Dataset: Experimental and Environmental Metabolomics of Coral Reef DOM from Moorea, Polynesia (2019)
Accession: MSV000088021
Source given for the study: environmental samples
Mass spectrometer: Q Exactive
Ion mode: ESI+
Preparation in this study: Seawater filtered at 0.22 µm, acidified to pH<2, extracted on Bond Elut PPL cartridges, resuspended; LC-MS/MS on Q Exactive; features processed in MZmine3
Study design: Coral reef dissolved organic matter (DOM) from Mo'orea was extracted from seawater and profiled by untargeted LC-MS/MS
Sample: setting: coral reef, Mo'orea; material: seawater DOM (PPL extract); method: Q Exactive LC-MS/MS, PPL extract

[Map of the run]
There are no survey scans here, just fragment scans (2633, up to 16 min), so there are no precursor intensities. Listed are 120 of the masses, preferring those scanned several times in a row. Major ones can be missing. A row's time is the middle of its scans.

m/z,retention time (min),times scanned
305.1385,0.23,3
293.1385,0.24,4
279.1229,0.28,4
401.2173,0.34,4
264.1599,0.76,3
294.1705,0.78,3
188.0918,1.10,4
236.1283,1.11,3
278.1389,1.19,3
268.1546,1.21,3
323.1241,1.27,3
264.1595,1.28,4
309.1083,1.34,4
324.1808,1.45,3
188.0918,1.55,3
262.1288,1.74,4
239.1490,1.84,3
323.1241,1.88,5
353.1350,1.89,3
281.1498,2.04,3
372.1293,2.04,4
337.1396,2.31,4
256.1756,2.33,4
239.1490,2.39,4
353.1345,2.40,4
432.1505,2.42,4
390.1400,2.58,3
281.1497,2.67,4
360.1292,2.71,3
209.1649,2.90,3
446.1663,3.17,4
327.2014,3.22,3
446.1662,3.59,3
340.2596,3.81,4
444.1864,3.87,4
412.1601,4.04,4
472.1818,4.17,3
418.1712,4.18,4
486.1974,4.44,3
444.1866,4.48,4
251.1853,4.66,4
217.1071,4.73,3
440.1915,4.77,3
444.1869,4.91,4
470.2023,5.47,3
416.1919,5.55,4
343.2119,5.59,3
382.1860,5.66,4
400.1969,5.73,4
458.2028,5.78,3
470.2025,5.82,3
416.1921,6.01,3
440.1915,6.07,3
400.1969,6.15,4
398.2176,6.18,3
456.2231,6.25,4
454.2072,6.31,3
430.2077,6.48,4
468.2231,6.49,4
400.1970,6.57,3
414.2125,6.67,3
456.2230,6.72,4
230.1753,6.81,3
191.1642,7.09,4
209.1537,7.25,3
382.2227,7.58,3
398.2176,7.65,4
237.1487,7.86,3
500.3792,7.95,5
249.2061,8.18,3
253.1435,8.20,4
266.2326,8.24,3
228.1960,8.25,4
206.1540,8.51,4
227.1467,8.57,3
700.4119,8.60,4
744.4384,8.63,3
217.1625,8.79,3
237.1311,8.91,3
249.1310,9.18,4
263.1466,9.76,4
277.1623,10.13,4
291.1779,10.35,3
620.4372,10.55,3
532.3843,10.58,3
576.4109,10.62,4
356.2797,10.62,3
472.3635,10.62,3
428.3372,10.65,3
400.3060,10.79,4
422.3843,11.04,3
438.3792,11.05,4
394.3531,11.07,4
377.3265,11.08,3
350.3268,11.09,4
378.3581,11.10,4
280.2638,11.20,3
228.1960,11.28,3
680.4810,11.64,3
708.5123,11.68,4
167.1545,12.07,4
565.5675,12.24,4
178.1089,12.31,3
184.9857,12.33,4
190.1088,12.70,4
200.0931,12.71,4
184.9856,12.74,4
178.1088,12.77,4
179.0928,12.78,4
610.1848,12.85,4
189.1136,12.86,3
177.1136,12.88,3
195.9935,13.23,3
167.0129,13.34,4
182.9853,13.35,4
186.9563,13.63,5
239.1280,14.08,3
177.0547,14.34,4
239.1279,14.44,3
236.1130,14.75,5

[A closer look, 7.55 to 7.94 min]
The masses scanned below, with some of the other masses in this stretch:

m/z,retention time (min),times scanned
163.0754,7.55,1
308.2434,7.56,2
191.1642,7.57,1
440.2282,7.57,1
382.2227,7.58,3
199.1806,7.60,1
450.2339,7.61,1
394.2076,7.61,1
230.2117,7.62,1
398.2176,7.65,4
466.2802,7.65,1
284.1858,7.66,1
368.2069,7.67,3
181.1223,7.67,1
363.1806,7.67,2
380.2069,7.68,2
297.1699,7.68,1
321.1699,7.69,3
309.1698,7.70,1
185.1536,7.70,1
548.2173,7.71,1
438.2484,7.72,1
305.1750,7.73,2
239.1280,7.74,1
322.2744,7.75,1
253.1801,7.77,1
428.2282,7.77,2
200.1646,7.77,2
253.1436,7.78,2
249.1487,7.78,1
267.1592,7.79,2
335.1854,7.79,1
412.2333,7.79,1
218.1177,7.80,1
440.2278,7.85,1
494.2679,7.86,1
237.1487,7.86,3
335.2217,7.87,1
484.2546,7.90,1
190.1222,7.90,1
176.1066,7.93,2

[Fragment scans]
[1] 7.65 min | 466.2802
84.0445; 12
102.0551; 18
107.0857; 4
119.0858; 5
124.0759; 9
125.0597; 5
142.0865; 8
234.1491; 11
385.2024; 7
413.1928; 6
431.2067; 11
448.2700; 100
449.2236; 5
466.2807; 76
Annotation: Ion formula C25H40NO7+; adduct and structure open. Estimated probability 1.00.
Annotated peaks:
  466.2807 C25H40NO7+ (precursor)
  448.2700 C25H38NO6+ (H2O lost)
  385.2024 C23H29O5+
  234.1491 C14H20NO2+
  142.0865 C7H12NO2+
  125.0597 C7H9O2+
  124.0759 C7H10NO+
  119.0858 C9H11+
  107.0857 C8H11+
  102.0551 C4H8NO2+
  84.0445 C4H6NO+

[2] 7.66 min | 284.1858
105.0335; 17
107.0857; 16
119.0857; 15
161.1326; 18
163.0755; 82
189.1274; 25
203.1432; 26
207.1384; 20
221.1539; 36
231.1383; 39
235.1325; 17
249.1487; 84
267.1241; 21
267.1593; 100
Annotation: C15H26NO4+; most likely C15H22O4 as [M+NH4]+. No structure assigned. Estimated probability 0.96.
Annotated peaks:
  267.1593 C15H23O4+ (NH3 lost)
  249.1487 C15H21O3+ (H2O + NH3 lost)
  235.1325 C14H19O3+
  231.1383 C15H19O2+ (2 H2O + NH3 lost)
  221.1539 C14H21O2+ (CH5NO2 lost)
  207.1384 C13H19O2+ (C2H7NO2 lost)
  203.1432 C14H19O+
  189.1274 C13H17O+
  161.1326 C12H17+
  119.0857 C9H11+
  107.0857 C8H11+
  105.0335 C7H5O+

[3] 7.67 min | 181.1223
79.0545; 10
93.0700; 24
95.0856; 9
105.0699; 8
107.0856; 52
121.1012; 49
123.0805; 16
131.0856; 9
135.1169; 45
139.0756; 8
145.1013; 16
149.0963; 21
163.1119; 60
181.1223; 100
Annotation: Ion formula C11H17O2+; adduct and structure open. Estimated probability 1.00. Class: Benzofurans.
Annotated peaks:
  181.1223 C11H17O2+ (precursor)
  163.1119 C11H15O+ (H2O lost)
  149.0963 C10H13O+ (CH4O lost)
  145.1013 C11H13+ (2 H2O lost)
  139.0756 C8H11O2+ (C3H6 lost)
  135.1169 C10H15+ (CH2O2 lost)
  131.0856 C10H11+
  123.0805 C8H11O+ (C3H6O lost)
  121.1012 C9H13+ (C2H4O2 lost)
  107.0856 C8H11+ (C3H6O2 lost)
  105.0699 C8H9+ (C3H8O2 lost)
  95.0856 C7H11+ (C4H6O2 lost)
  93.0700 C7H9+ (C4H8O2 lost)
  79.0545 C6H7+

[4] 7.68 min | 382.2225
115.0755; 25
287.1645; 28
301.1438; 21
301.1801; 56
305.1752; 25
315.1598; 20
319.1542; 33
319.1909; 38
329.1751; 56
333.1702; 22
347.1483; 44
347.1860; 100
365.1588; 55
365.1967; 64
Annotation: C20H32NO6+; most likely C20H28O6 as [M+NH4]+. No structure assigned. Estimated probability 0.96.
Annotated peaks:
  365.1967 C20H29O6+ (NH3 lost)
  347.1860 C20H27O5+ (H2O + NH3 lost)
  333.1702 C19H25O5+
  329.1751 C20H25O4+ (2 H2O + NH3 lost)
  319.1909 C19H27O4+ (CH5NO2 lost)
  319.1542 C18H23O5+
  315.1598 C19H23O4+
  305.1752 C18H25O4+ (C2H7NO2 lost)
  301.1801 C19H25O3+
  301.1438 C18H21O4+
  287.1645 C18H23O3+
  115.0755 C6H11O2+

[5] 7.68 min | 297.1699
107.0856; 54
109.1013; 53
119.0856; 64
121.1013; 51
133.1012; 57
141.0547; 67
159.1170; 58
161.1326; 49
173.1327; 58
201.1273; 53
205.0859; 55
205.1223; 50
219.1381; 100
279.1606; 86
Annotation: C16H25O5+; most likely C16H24O5 as [M+H]+. No structure assigned. Estimated probability 0.93.
Annotated peaks:
  219.1381 C14H19O2+ (C2H6O3 lost)
  205.1223 C13H17O2+ (C3H8O3 lost)
  201.1273 C14H17O+
  173.1327 C13H17+
  161.1326 C12H17+
  159.1170 C12H15+
  141.0547 C7H9O3+
  133.1012 C10H13+
  121.1013 C9H13+
  119.0856 C9H11+
  109.1013 C8H13+
  107.0856 C8H11+

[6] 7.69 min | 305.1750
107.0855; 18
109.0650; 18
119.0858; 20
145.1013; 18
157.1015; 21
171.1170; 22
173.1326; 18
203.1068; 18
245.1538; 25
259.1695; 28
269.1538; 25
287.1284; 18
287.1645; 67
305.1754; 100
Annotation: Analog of parthenolide (C=C1C(=O)OC2C1CCC(C)=CCCC1(C)OC21); mass difference +56.0262, +C3H4O. 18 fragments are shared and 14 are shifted. That gives C18H24O4 ([M+H]+). The scaffold is a hypothesis.
Annotated peaks:
  305.1754 C18H25O4+ (precursor)
  287.1645 C18H23O3+ (H2O lost)
  269.1538 C18H21O2+ (2 H2O lost)
  259.1695 C17H23O2+ (CH2O2 lost)
  245.1538 C16H21O2+ (C2H4O2 lost)
  203.1068 C13H15O2+
  171.1170 C13H15+
  157.1015 C12H13+
  145.1013 C11H13+
  119.0858 C9H11+
  109.0650 C7H9O+
  107.0855 C8H11+

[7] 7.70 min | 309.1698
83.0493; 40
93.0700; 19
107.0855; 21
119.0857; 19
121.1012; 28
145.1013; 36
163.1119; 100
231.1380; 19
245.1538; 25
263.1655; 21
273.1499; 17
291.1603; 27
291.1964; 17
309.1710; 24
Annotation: Ion formula C17H25O5+; adduct and structure open. Estimated probability 0.99.
Annotated peaks:
  309.1710 C17H25O5+ (precursor)
  291.1603 C17H23O4+ (H2O lost)
  245.1538 C16H21O2+ (CH2O2 + H2O lost)
  231.1380 C15H19O2+ (C2H6O3 lost)
  163.1119 C11H15O+
  145.1013 C11H13+
  121.1012 C9H13+
  119.0857 C9H11+
  107.0855 C8H11+
  93.0700 C7H9+
  83.0493 C5H7O+

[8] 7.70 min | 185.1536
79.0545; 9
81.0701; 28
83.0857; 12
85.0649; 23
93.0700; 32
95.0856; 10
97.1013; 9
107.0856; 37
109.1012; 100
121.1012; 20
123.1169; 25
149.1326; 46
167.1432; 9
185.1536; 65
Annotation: C11H21O2+; most likely C11H20O2 as [M+H]+. No structure assigned. Estimated probability 0.90.
Annotated peaks:
  185.1536 C11H21O2+ (precursor)
  167.1432 C11H19O+ (H2O lost)
  149.1326 C11H17+ (2 H2O lost)
  123.1169 C9H15+ (C2H6O2 lost)
  121.1012 C9H13+
  109.1012 C8H13+ (C3H8O2 lost)
  107.0856 C8H11+
  97.1013 C7H13+ (C4H8O2 lost)
  95.0856 C7H11+ (C4H10O2 lost)
  93.0700 C7H9+
  85.0649 C5H9O+
  83.0857 C6H11+
  81.0701 C6H9+
  79.0545 C6H7+

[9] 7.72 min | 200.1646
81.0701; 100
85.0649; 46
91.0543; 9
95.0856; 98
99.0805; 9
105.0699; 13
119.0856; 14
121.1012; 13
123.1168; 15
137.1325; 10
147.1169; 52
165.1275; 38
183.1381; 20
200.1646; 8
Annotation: Ion formula C11H22NO2+; adduct and structure open. Estimated probability 0.96.
Annotated peaks:
  200.1646 C11H22NO2+ (precursor)
  183.1381 C11H19O2+ (NH3 lost)
  165.1275 C11H17O+ (H2O + NH3 lost)
  147.1169 C11H15+ (2 H2O + NH3 lost)
  137.1325 C10H17+ (CH5NO2 lost)
  123.1168 C9H15+ (C2H7NO2 lost)
  121.1012 C9H13+
  119.0856 C9H11+
  105.0699 C8H9+
  99.0805 C6H11O+
  95.0856 C7H11+
  91.0543 C7H7+
  85.0649 C5H9O+
  81.0701 C6H9+

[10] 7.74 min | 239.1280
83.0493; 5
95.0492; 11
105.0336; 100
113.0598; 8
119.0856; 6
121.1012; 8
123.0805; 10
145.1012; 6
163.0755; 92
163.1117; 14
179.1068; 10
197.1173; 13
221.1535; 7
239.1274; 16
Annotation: C13H19O4+; most likely C13H18O4 as [M+H]+. No structure assigned. Estimated probability 0.94.
Annotated peaks:
  239.1274 C13H19O4+ (precursor)
  197.1173 C11H17O3+ (C2H2O lost)
  179.1068 C11H15O2+ (C2H4O2 lost)
  163.1117 C11H15O+ (C2H4O3 lost)
  163.0755 C10H11O2+ (C3H8O2 lost)
  145.1012 C11H13+ (C2H6O4 lost)
  123.0805 C8H11O+
  121.1012 C9H13+
  119.0856 C9H11+
  113.0598 C6H9O2+
  105.0336 C7H5O+
  95.0492 C6H7O+
  83.0493 C5H7O+

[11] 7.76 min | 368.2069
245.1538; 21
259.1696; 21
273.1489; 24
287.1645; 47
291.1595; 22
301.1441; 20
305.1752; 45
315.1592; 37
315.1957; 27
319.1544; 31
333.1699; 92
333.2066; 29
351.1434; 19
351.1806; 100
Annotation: C19H30NO6+; most likely C19H26O6 as [M+NH4]+. No structure assigned. Estimated probability 0.98.
Annotated peaks:
  351.1806 C19H27O6+ (NH3 lost)
  333.1699 C19H25O5+ (H2O + NH3 lost)
  319.1544 C18H23O5+
  315.1592 C19H23O4+ (2 H2O + NH3 lost)
  305.1752 C18H25O4+ (CH5NO2 lost)
  301.1441 C18H21O4+
  291.1595 C17H23O4+ (C2H7NO2 lost)
  287.1645 C18H23O3+
  273.1489 C17H21O3+
  259.1696 C17H23O2+
  245.1538 C16H21O2+

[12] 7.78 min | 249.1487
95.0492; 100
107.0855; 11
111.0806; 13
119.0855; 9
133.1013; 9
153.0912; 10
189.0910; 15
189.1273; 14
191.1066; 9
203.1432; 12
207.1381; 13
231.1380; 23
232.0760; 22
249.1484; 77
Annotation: Ion formula C15H21O3+; adduct and structure open. Estimated probability 1.00.
Annotated peaks:
  249.1484 C15H21O3+ (precursor)
  231.1380 C15H19O2+ (H2O lost)
  207.1381 C13H19O2+ (C2H2O lost)
  203.1432 C14H19O+ (CH2O2 lost)
  191.1066 C12H15O2+ (C3H6O lost)
  189.1273 C13H17O+ (C2H4O2 lost)
  189.0910 C12H13O2+ (C3H8O lost)
  153.0912 C9H13O2+ (C6H8O lost)
  133.1013 C10H13+
  119.0855 C9H11+
  111.0806 C7H11O+
  107.0855 C8H11+
  95.0492 C6H7O+

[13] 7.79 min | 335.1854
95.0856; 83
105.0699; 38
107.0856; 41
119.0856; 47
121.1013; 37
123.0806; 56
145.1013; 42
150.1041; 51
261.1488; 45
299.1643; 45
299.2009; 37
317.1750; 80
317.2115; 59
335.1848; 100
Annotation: Ion formula C19H27O5+; adduct and structure open. Estimated probability 1.00.
Annotated peaks:
  335.1848 C19H27O5+ (precursor)
  317.1750 C19H25O4+ (H2O lost)
  299.1643 C19H23O3+ (2 H2O lost)
  261.1488 C16H21O3+ (C3H6O2 lost)
  150.1041 C10H14O+•
  145.1013 C11H13+
  123.0806 C8H11O+
  121.1013 C9H13+
  119.0856 C9H11+
  107.0856 C8H11+
  105.0699 C8H9+
  95.0856 C7H11+

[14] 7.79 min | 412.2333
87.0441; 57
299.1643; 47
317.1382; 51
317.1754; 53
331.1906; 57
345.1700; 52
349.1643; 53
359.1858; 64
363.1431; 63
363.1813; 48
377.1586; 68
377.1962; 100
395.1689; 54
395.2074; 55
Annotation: C21H34NO7+; most likely C21H30O7 as [M+NH4]+. No structure assigned. Estimated probability 0.92.
Annotated peaks:
  395.2074 C21H31O7+ (NH3 lost)
  377.1962 C21H29O6+ (H2O + NH3 lost)
  363.1813 C20H27O6+
  359.1858 C21H27O5+ (2 H2O + NH3 lost)
  349.1643 C19H25O6+
  345.1700 C20H25O5+
  331.1906 C20H27O4+
  317.1754 C19H25O4+
  317.1382 C18H21O5+
  299.1643 C19H23O3+
  87.0441 C4H7O2+

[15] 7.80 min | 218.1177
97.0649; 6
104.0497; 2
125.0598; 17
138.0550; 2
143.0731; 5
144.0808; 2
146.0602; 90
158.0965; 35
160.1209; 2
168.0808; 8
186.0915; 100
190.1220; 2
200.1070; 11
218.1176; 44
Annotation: C13H16NO2+; most likely C13H15NO2 as [M+H]+. No structure assigned. Estimated probability 0.77.
Annotated peaks:
  218.1176 C13H16NO2+ (precursor)
  200.1070 C13H14NO+ (H2O lost)
  186.0915 C12H12NO+ (CH4O lost)
  168.0808 C12H10N+
  158.0965 C11H12N+ (C2H4O2 lost)
  146.0602 C9H8NO+ (C4H8O lost)
  125.0598 C7H9O2+ (C6H7N lost)
  97.0649 C6H9O+

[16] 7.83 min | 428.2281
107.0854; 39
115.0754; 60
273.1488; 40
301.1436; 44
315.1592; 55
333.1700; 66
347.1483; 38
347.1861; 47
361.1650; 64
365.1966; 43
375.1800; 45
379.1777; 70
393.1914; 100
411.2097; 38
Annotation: C21H34NO8+; most likely C21H30O8 as [M+NH4]+. No structure assigned. Estimated probability 0.96.
Annotated peaks:
  393.1914 C21H29O7+ (H2O + NH3 lost)
  375.1800 C21H27O6+ (2 H2O + NH3 lost)
  365.1966 C20H29O6+ (CH5NO2 lost)
  361.1650 C20H25O6+
  347.1861 C20H27O5+
  347.1483 C19H23O6+
  333.1700 C19H25O5+
  315.1592 C19H23O4+
  301.1436 C18H21O4+
  115.0754 C6H11O2+
  107.0854 C8H11+

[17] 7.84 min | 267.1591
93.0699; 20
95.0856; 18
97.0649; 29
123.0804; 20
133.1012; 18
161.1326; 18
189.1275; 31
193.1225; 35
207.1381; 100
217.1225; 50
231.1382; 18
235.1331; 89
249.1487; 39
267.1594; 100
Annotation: Ion formula C15H23O4+; adduct and structure open. Estimated probability 1.00.
Annotated peaks:
  267.1594 C15H23O4+ (precursor)
  249.1487 C15H21O3+ (H2O lost)
  235.1331 C14H19O3+ (CH4O lost)
  231.1382 C15H19O2+ (2 H2O lost)
  217.1225 C14H17O2+
  207.1381 C13H19O2+ (C2H4O2 lost)
  193.1225 C12H17O2+ (C3H6O2 lost)
  189.1275 C13H17O+ (C2H6O3 lost)
  161.1326 C12H17+
  133.1012 C10H13+
  123.0804 C8H11O+
  97.0649 C6H9O+
  95.0856 C7H11+
  93.0699 C7H9+

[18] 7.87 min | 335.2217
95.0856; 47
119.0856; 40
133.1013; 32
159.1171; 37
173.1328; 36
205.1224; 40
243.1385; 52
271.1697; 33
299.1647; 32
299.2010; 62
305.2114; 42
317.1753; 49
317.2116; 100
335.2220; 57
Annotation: Ion formula C20H31O4+; adduct and structure open. Estimated probability 1.00.
Annotated peaks:
  335.2220 C20H31O4+ (precursor)
  317.2116 C20H29O3+ (H2O lost)
  305.2114 C19H29O3+ (CH2O lost)
  299.2010 C20H27O2+ (2 H2O lost)
  271.1697 C18H23O2+
  205.1224 C13H17O2+
  173.1328 C13H17+
  159.1171 C12H15+
  133.1013 C10H13+
  119.0856 C9H11+
  95.0856 C7H11+

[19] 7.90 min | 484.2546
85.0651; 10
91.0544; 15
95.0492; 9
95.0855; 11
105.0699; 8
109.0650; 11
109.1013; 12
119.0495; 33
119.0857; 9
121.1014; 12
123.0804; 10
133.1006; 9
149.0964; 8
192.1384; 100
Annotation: Ion formula C24H38NO9+; adduct and structure open. Estimated probability 0.97.
Annotated peaks:
  192.1384 C12H18NO+
  149.0964 C10H13O+
  133.1006 C10H13+
  123.0804 C8H11O+
  121.1014 C9H13+
  119.0857 C9H11+
  119.0495 C8H7O+
  109.1013 C8H13+
  109.0650 C7H9O+
  105.0699 C8H9+
  95.0855 C7H11+
  95.0492 C6H7O+
  91.0544 C7H7+
  85.0651 C5H9O+

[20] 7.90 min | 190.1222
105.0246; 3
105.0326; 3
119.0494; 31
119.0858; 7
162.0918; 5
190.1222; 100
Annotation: C12H16NO+; most likely C12H15NO as [M+H]+. No structure assigned. Estimated probability 0.91.
Annotated peaks:
  190.1222 C12H16NO+ (precursor)
  162.0918 C10H12NO+ (C2H4 lost)
  119.0858 C9H11+ (C3H5NO lost)
  119.0494 C8H7O+ (C4H9N lost)
  105.0326 C7H5O+ (C5H11N lost)

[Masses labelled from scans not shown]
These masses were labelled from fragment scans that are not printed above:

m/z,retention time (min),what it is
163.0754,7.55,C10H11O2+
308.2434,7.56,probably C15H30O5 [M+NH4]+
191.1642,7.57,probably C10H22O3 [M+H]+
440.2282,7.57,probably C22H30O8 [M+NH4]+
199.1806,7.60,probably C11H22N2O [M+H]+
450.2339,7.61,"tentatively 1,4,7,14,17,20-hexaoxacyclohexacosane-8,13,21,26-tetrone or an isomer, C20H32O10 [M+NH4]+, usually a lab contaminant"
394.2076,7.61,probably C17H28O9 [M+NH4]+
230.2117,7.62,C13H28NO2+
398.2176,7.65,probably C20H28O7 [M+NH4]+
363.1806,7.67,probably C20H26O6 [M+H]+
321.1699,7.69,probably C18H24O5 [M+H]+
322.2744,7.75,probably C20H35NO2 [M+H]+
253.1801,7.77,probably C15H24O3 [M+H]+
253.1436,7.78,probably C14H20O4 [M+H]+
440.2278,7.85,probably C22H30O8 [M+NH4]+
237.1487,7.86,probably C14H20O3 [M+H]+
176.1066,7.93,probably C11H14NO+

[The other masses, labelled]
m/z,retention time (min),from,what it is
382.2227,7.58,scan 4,probably C20H28O6 [M+NH4]+
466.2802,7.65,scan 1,C25H40NO7+
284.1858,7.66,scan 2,probably C15H22O4 [M+NH4]+
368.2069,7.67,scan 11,probably C19H26O6 [M+NH4]+
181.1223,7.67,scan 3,C11H17O2+
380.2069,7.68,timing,probably [M+NH4]+ of the molecule that gives 363.1806 (C20H26O6)
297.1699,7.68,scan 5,probably C16H24O5 [M+H]+
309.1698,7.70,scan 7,C17H25O5+
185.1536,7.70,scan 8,probably C11H20O2 [M+H]+
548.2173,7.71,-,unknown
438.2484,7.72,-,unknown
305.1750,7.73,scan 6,probably C18H24O4 [M+H]+
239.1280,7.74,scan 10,probably C13H18O4 [M+H]+
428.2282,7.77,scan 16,probably C21H30O8 [M+NH4]+
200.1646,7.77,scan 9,C11H22NO2+
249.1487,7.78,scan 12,C15H21O3+
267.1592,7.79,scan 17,C15H23O4+
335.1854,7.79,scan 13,C19H27O5+
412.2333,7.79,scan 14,probably C21H30O7 [M+NH4]+
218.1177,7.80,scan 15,probably C13H15NO2 [M+H]+
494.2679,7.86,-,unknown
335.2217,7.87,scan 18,C20H31O4+
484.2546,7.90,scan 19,C24H38NO9+
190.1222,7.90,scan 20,probably C12H15NO [M+H]+

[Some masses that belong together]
- At 7.67 min, 2 masses probably come from one molecule, C20H26O6: 363.1806 [M+H]+ and 380.2069 [M+NH4]+.